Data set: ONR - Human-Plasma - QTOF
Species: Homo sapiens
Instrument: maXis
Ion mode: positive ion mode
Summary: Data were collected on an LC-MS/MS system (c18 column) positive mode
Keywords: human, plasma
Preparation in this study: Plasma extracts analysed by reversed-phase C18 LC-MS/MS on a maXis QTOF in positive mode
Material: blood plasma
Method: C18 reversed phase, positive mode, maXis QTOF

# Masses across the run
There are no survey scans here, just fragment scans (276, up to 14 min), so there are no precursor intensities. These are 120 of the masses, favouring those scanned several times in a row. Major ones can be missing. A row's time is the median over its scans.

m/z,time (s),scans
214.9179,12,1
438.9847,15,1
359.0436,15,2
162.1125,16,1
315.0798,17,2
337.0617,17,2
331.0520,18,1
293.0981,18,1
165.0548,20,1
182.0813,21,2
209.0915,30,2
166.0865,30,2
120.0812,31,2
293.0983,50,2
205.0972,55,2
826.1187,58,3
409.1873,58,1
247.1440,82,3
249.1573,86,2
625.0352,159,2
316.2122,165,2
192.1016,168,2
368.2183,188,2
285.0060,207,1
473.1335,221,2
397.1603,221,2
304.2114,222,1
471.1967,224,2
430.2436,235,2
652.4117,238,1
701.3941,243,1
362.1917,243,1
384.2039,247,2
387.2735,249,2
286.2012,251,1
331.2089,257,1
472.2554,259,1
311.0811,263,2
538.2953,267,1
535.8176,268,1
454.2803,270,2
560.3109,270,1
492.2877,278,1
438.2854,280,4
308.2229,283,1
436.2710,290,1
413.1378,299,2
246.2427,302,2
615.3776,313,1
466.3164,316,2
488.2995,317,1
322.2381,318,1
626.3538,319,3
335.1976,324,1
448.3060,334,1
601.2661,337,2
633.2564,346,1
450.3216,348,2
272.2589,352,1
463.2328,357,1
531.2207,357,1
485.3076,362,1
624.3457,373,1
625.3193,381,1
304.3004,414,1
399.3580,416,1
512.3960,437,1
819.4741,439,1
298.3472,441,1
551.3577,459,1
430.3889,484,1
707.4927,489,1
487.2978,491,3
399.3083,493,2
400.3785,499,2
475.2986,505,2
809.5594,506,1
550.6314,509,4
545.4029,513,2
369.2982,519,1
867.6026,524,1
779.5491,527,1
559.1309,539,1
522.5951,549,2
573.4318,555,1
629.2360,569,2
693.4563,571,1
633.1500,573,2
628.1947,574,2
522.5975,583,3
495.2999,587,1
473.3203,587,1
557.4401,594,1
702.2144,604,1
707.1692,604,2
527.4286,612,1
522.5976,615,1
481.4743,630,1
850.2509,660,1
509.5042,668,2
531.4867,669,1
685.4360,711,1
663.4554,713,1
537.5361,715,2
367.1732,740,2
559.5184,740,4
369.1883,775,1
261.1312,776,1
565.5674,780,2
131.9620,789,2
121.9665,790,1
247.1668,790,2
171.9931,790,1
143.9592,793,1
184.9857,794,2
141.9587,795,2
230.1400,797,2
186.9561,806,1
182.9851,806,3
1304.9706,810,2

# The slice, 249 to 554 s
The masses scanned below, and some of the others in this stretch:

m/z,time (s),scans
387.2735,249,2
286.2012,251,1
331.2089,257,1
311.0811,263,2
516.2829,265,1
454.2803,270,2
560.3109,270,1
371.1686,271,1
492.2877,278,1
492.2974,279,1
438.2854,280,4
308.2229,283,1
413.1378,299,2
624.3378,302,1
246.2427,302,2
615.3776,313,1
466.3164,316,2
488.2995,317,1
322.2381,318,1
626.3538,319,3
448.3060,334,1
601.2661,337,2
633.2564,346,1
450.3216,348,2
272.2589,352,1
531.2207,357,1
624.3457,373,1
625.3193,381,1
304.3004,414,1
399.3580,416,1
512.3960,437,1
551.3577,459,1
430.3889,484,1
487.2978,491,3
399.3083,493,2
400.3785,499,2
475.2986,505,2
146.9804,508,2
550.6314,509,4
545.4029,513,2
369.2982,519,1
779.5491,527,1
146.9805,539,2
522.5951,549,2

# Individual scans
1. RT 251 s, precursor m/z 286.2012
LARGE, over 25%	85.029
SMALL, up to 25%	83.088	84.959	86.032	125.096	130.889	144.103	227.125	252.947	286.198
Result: Composition C15H28NO4+; not identified further. Class: Fatty Acyls. This scan alone may not settle the call.
Peak formulas, by exact mass:
m/z 85.029 C4H5O2+
m/z 125.096 C8H13O+ (loss of C7H15NO3)
m/z 144.103 C7H14NO2+ (loss of C8H14O2)

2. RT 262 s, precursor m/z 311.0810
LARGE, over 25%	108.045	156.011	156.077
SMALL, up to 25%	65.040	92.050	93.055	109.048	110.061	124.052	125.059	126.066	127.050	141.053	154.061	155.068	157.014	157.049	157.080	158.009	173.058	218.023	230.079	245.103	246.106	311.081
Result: [M+H]+ of C12H14N4O4S, probably Sulfadimethoxine, COc1cc(NS(=O)(=O)c2ccc(N)cc2)nc(OC)n1. Class: Benzene and substituted derivatives.
Peak formulas, by exact mass:
m/z 92.050 C6H6N+ (piece *c1ccc(N)cc1)
m/z 108.045 C6H6NO+
m/z 154.061 C6H8N3O2+ (piece *Nc1cc(OC)nc(OC)n1)
m/z 156.011 C6H6NO2S+ (piece *S(=O)(=O)c1ccc(N)cc1)
m/z 156.077 C6H10N3O2+ (piece *Nc1cc(OC)nc(OC)n1)
m/z 218.023 C6H8N3O4S+ (piece *S(=O)(=O)Nc1cc(OC)nc(OC)n1)
m/z 245.103 C12H13N4O2+ (loss of H2O2S)
m/z 311.081 C12H15N4O4S+ (precursor)
Candidates for C12H14N4O4S [M+H]+, with the chance of each:
Sulfadimethoxine, COc1cc(NS(=O)(=O)c2ccc(N)cc2)nc(OC)n1 0.79
sulphamoprine, COc1cc(OC)nc(NS(=O)(=O)c2ccc(N)cc2)n1 0.09
Sulfadoxine, COc1ncnc(NS(=O)(=O)c2ccc(N)cc2)c1OC 0.05
none of these 0.07

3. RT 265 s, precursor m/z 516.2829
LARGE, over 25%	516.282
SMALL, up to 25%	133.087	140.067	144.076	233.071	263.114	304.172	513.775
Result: Best ion formula, uncertain: C22H46NO10S+. This scan alone may not settle the call.

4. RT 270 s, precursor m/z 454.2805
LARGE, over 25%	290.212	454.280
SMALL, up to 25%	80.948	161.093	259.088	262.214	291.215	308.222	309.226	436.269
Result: C24H40NO7+; most likely C24H39NO7 as [M+H]+. No structure assigned.
Peak formulas, by exact mass:
m/z 290.212 C18H28NO2+ (loss of C6H12O5)
m/z 308.222 C18H30NO3+ (loss of C6H10O4)
m/z 436.269 C24H38NO6+ (loss of H2O)
m/z 454.280 C24H40NO7+ (precursor)

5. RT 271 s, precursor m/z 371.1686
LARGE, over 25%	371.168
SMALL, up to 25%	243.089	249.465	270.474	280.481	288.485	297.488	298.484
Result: Best ion formula, uncertain: C16H28NaO8+. This ion alone may not settle the call.

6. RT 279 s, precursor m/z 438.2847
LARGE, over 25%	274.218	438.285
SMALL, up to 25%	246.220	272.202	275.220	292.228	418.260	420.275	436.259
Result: Best ion formula, uncertain: C24H40NO6+.
Peak formulas, by exact mass:
m/z 274.218 C18H28NO+ (loss of C6H12O5)
m/z 292.228 C18H30NO2+ (loss of C6H10O4)
m/z 420.275 C24H38NO5+ (loss of H2O)
m/z 438.285 C24H40NO6+ (precursor)

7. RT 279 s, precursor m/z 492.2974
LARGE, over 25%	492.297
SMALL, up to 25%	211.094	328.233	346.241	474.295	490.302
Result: Best ion formula, uncertain: C27H42NO7+. This scan alone may not settle the call.

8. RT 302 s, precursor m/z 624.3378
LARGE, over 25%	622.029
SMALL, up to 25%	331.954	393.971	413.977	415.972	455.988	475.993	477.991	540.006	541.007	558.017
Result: Best ion formula, uncertain: C32H50NO11+. The call may need more than this one scan. Much of the strong signal is not assigned to this ion.

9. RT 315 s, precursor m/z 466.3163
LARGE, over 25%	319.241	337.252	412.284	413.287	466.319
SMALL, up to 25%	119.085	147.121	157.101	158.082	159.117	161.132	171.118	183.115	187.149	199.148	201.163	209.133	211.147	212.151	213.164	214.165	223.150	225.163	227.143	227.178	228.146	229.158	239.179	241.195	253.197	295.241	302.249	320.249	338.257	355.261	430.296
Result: [M+H]+ of C26H43NO6, probably glycocholic acid, CC(CCC(=O)NCC(=O)O)C1CCC2C3C(O)CC4CC(O)CCC4(C)C3CC(O)C12C.
Peak formulas, by exact mass:
m/z 119.085 C9H11+
m/z 157.101 C12H13+
m/z 158.082 C7H12NO3+ (piece *C(C)CCC(=O)NCC(=O)O)
m/z 159.117 C12H15+
m/z 161.132 C12H17+
m/z 187.149 C14H19+
m/z 199.148 C15H19+
m/z 201.163 C15H21+
m/z 209.133 C16H17+
m/z 213.164 C16H21+
m/z 225.163 C17H21+
m/z 227.143 C16H19O+
m/z 229.158 C16H21O+
m/z 241.195 C18H25+
m/z 302.249 C20H32NO+ (loss of C6H12O5)
m/z 319.241 C24H31+
m/z 412.284 C26H38NO3+ (loss of 3 H2O)
m/z 430.296 C26H40NO4+ (loss of 2 H2O)
m/z 466.319 C26H44NO6+ (precursor)
Candidates for C26H43NO6 [M+H]+, with the chance of each:
glycocholic acid, CC(CCC(=O)NCC(=O)O)C1CCC2C3C(O)CC4CC(O)CCC4(C)C3CC(O)C12C 0.88
none of these 0.12

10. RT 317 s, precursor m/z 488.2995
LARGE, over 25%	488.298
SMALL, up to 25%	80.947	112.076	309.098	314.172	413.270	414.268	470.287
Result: Elutes with scan 9, and the two masses fit one molecule, C26H43NO6, as [M+H]+ there and [M+Na]+ here. [M+Na]+ of C26H43NO6; probably glycocholic acid, CC(CCC(=O)NCC(=O)O)C1CCC2C3C(O)CC4CC(O)CCC4(C)C3CC(O)C12C or a near isomer.
Peak formulas, by exact mass:
m/z 112.076 C6H10NO+
m/z 314.172 C17H25NNaO3+ (loss of C9H18O3)
m/z 413.270 C26H37O4+
m/z 470.287 C26H41NNaO5+ (loss of H2O)
m/z 488.298 C26H43NNaO6+ (precursor)
Candidates for C26H43NO6 [M+Na]+, with the chance of each:
glycocholic acid, CC(CCC(=O)NCC(=O)O)C1CCC2C3C(O)CC4CC(O)CCC4(C)C3CC(O)C12C 0.36
CC(CCC(=O)NCC(=O)O)C1CCC2C3CC(O)C4CC(O)CCC4(C)C3CC(O)C12C 0.11
CC(CCC(=O)NCC(=O)O)C1CCC2C3(O)CCC4CC(O)CCC4(C)C3CC(O)C12C 0.05
none of these 0.48

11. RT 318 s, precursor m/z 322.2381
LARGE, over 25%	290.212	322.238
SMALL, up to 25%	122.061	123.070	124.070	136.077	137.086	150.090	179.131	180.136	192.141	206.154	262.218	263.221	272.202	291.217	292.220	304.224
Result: [M+H]+ of C19H31NO3; a weak lead is methyl 12-(5-hydroxy-6-methyl-2-pyridinyl)dodecanoate, COC(=O)CCCCCCCCCCCc1ccc(O)c(C)n1 or something close to it.
Peak formulas, by exact mass:
m/z 122.061 C7H8NO+
m/z 136.077 C8H10NO+ (loss of C11H22O2)
m/z 179.131 C11H17NO+•
m/z 206.154 C13H20NO+ (loss of C6H12O2)
m/z 262.218 C17H28NO+ (loss of C2H4O2)
m/z 290.212 C18H28NO2+ (loss of CH4O)
m/z 322.238 C19H32NO3+ (precursor)
Candidates for C19H31NO3 [M+H]+, with the chance of each:
methyl 12-(5-hydroxy-6-methyl-2-pyridinyl)dodecanoate, COC(=O)CCCCCCCCCCCc1ccc(O)c(C)n1 0.27
none of these 0.73

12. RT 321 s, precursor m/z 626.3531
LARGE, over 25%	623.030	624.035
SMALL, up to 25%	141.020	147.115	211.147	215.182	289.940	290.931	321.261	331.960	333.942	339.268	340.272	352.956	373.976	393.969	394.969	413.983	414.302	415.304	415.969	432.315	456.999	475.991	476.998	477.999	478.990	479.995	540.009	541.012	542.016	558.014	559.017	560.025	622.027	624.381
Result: C32H52NO11+; most likely C32H51NO11 as [M+H]+. No structure assigned. Much of the strong signal is not assigned to this ion.

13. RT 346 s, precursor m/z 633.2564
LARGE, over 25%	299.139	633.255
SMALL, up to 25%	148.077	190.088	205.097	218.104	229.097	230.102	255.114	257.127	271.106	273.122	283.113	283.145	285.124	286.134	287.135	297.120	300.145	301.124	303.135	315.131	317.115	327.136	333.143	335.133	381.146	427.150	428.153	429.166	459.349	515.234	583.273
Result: Best ion formula, uncertain: C33H37N4O9+.
Peak formulas, by exact mass:
m/z 205.097 C11H13N2O2+
m/z 229.097 C13H13N2O2+
m/z 255.114 C15H15N2O2+
m/z 283.113 C21H15O+
m/z 283.145 C17H19N2O2+
m/z 285.124 C16H17N2O3+
m/z 286.134 C19H16N3+
m/z 299.139 C17H19N2O3+
m/z 300.145 C14H22NO6+
m/z 315.131 C12H19N4O6+
m/z 327.136 C21H17N3O+•
m/z 427.150 C22H23N2O7+
m/z 429.166 C22H25N2O7+
m/z 633.255 C33H37N4O9+ (precursor)

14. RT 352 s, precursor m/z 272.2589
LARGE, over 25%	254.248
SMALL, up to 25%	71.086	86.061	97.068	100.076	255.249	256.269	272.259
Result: C16H34NO2+; most likely C16H33NO2 as [M+H]+. No structure assigned.
Peak formulas, by exact mass:
m/z 100.076 C5H10NO+ (loss of C11H24O)
m/z 254.248 C16H32NO+ (loss of H2O)
m/z 272.259 C16H34NO2+ (precursor)
Candidates for C16H33NO2 [M+H]+, with the chance of each:
CCCCCCCCCCCCN1CCOC(O)C1 (in silico) 0.11
none of these 0.89

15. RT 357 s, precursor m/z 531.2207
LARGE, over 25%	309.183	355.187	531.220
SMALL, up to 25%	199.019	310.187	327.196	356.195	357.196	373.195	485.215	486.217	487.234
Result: C26H36NaO10+; most likely C26H36O10 as [M+Na]+. No structure assigned.
Peak formulas, by exact mass:
m/z 309.183 C19H26NaO2+
m/z 327.196 C21H27O3+
m/z 355.187 C20H28NaO4+ (loss of C6H8O6)
m/z 485.215 C25H34NaO8+ (loss of CH2O2)
m/z 531.220 C26H36NaO10+ (precursor)

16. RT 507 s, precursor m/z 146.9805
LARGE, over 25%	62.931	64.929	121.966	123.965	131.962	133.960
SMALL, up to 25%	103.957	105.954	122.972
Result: Reads as inorganic or metal-containing ion.

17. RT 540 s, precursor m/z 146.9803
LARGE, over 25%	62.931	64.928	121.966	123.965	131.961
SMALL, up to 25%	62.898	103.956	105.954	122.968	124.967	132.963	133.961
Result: Reads as inorganic or metal-containing ion.

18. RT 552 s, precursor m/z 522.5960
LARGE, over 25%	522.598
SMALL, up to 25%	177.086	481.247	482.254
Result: Composition C36H76N+; not identified further. This scan alone may not settle the call.

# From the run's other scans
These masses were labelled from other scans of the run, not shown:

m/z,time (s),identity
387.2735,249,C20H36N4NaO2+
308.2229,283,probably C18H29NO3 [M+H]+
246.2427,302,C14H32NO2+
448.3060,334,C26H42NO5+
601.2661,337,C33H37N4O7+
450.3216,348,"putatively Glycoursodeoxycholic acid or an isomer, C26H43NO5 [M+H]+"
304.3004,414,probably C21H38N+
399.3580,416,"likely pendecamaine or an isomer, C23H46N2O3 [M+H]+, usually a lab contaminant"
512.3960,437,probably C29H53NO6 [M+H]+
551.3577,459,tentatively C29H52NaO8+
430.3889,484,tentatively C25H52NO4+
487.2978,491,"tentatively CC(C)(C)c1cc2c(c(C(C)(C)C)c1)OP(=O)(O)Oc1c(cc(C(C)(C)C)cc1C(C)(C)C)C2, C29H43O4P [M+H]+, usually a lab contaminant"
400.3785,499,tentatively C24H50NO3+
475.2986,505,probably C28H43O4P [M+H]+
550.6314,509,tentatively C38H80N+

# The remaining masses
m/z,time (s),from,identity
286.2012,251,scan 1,probably C15H28NO4+
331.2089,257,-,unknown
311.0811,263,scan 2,"likely Sulfadimethoxine, C12H14N4O4S [M+H]+, often an added standard"
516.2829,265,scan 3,tentatively C22H46NO10S+
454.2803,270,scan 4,probably C24H39NO7 [M+H]+
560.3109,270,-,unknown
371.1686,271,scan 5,tentatively C16H28NaO8+
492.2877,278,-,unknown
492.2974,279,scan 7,tentatively C27H42NO7+
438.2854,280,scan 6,tentatively C24H40NO6+
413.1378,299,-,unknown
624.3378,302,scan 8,tentatively C32H50NO11+ (the spectrum may be mixed)
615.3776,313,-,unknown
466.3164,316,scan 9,"likely glycocholic acid, C26H43NO6 [M+H]+"
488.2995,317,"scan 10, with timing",probably [M+Na]+ of the molecule that gives 466.3164 (likely glycocholic acid)
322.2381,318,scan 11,"tentatively methyl 12-(5-hydroxy-6-methyl-2-pyridinyl)dodecanoate or an isomer, C19H31NO3 [M+H]+"
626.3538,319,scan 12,probably C32H51NO11 [M+H]+ (the spectrum may be mixed)
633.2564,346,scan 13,tentatively C33H37N4O9+
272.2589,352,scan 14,probably C16H33NO2 [M+H]+
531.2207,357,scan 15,probably C26H36O10 [M+Na]+
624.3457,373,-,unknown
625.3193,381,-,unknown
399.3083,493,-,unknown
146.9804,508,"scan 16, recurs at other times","probably an inorganic or metal-containing ion (perhaps background, or a peak's tail)"
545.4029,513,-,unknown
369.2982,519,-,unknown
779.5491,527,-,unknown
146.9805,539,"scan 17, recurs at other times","probably an inorganic or metal-containing ion (perhaps background, or a peak's tail)"
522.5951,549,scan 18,probably C36H76N+

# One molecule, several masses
- At 316 s, 2 masses probably come from one molecule, likely glycocholic acid (C26H43NO6): 466.3164 [M+H]+ and 488.2995 [M+Na]+.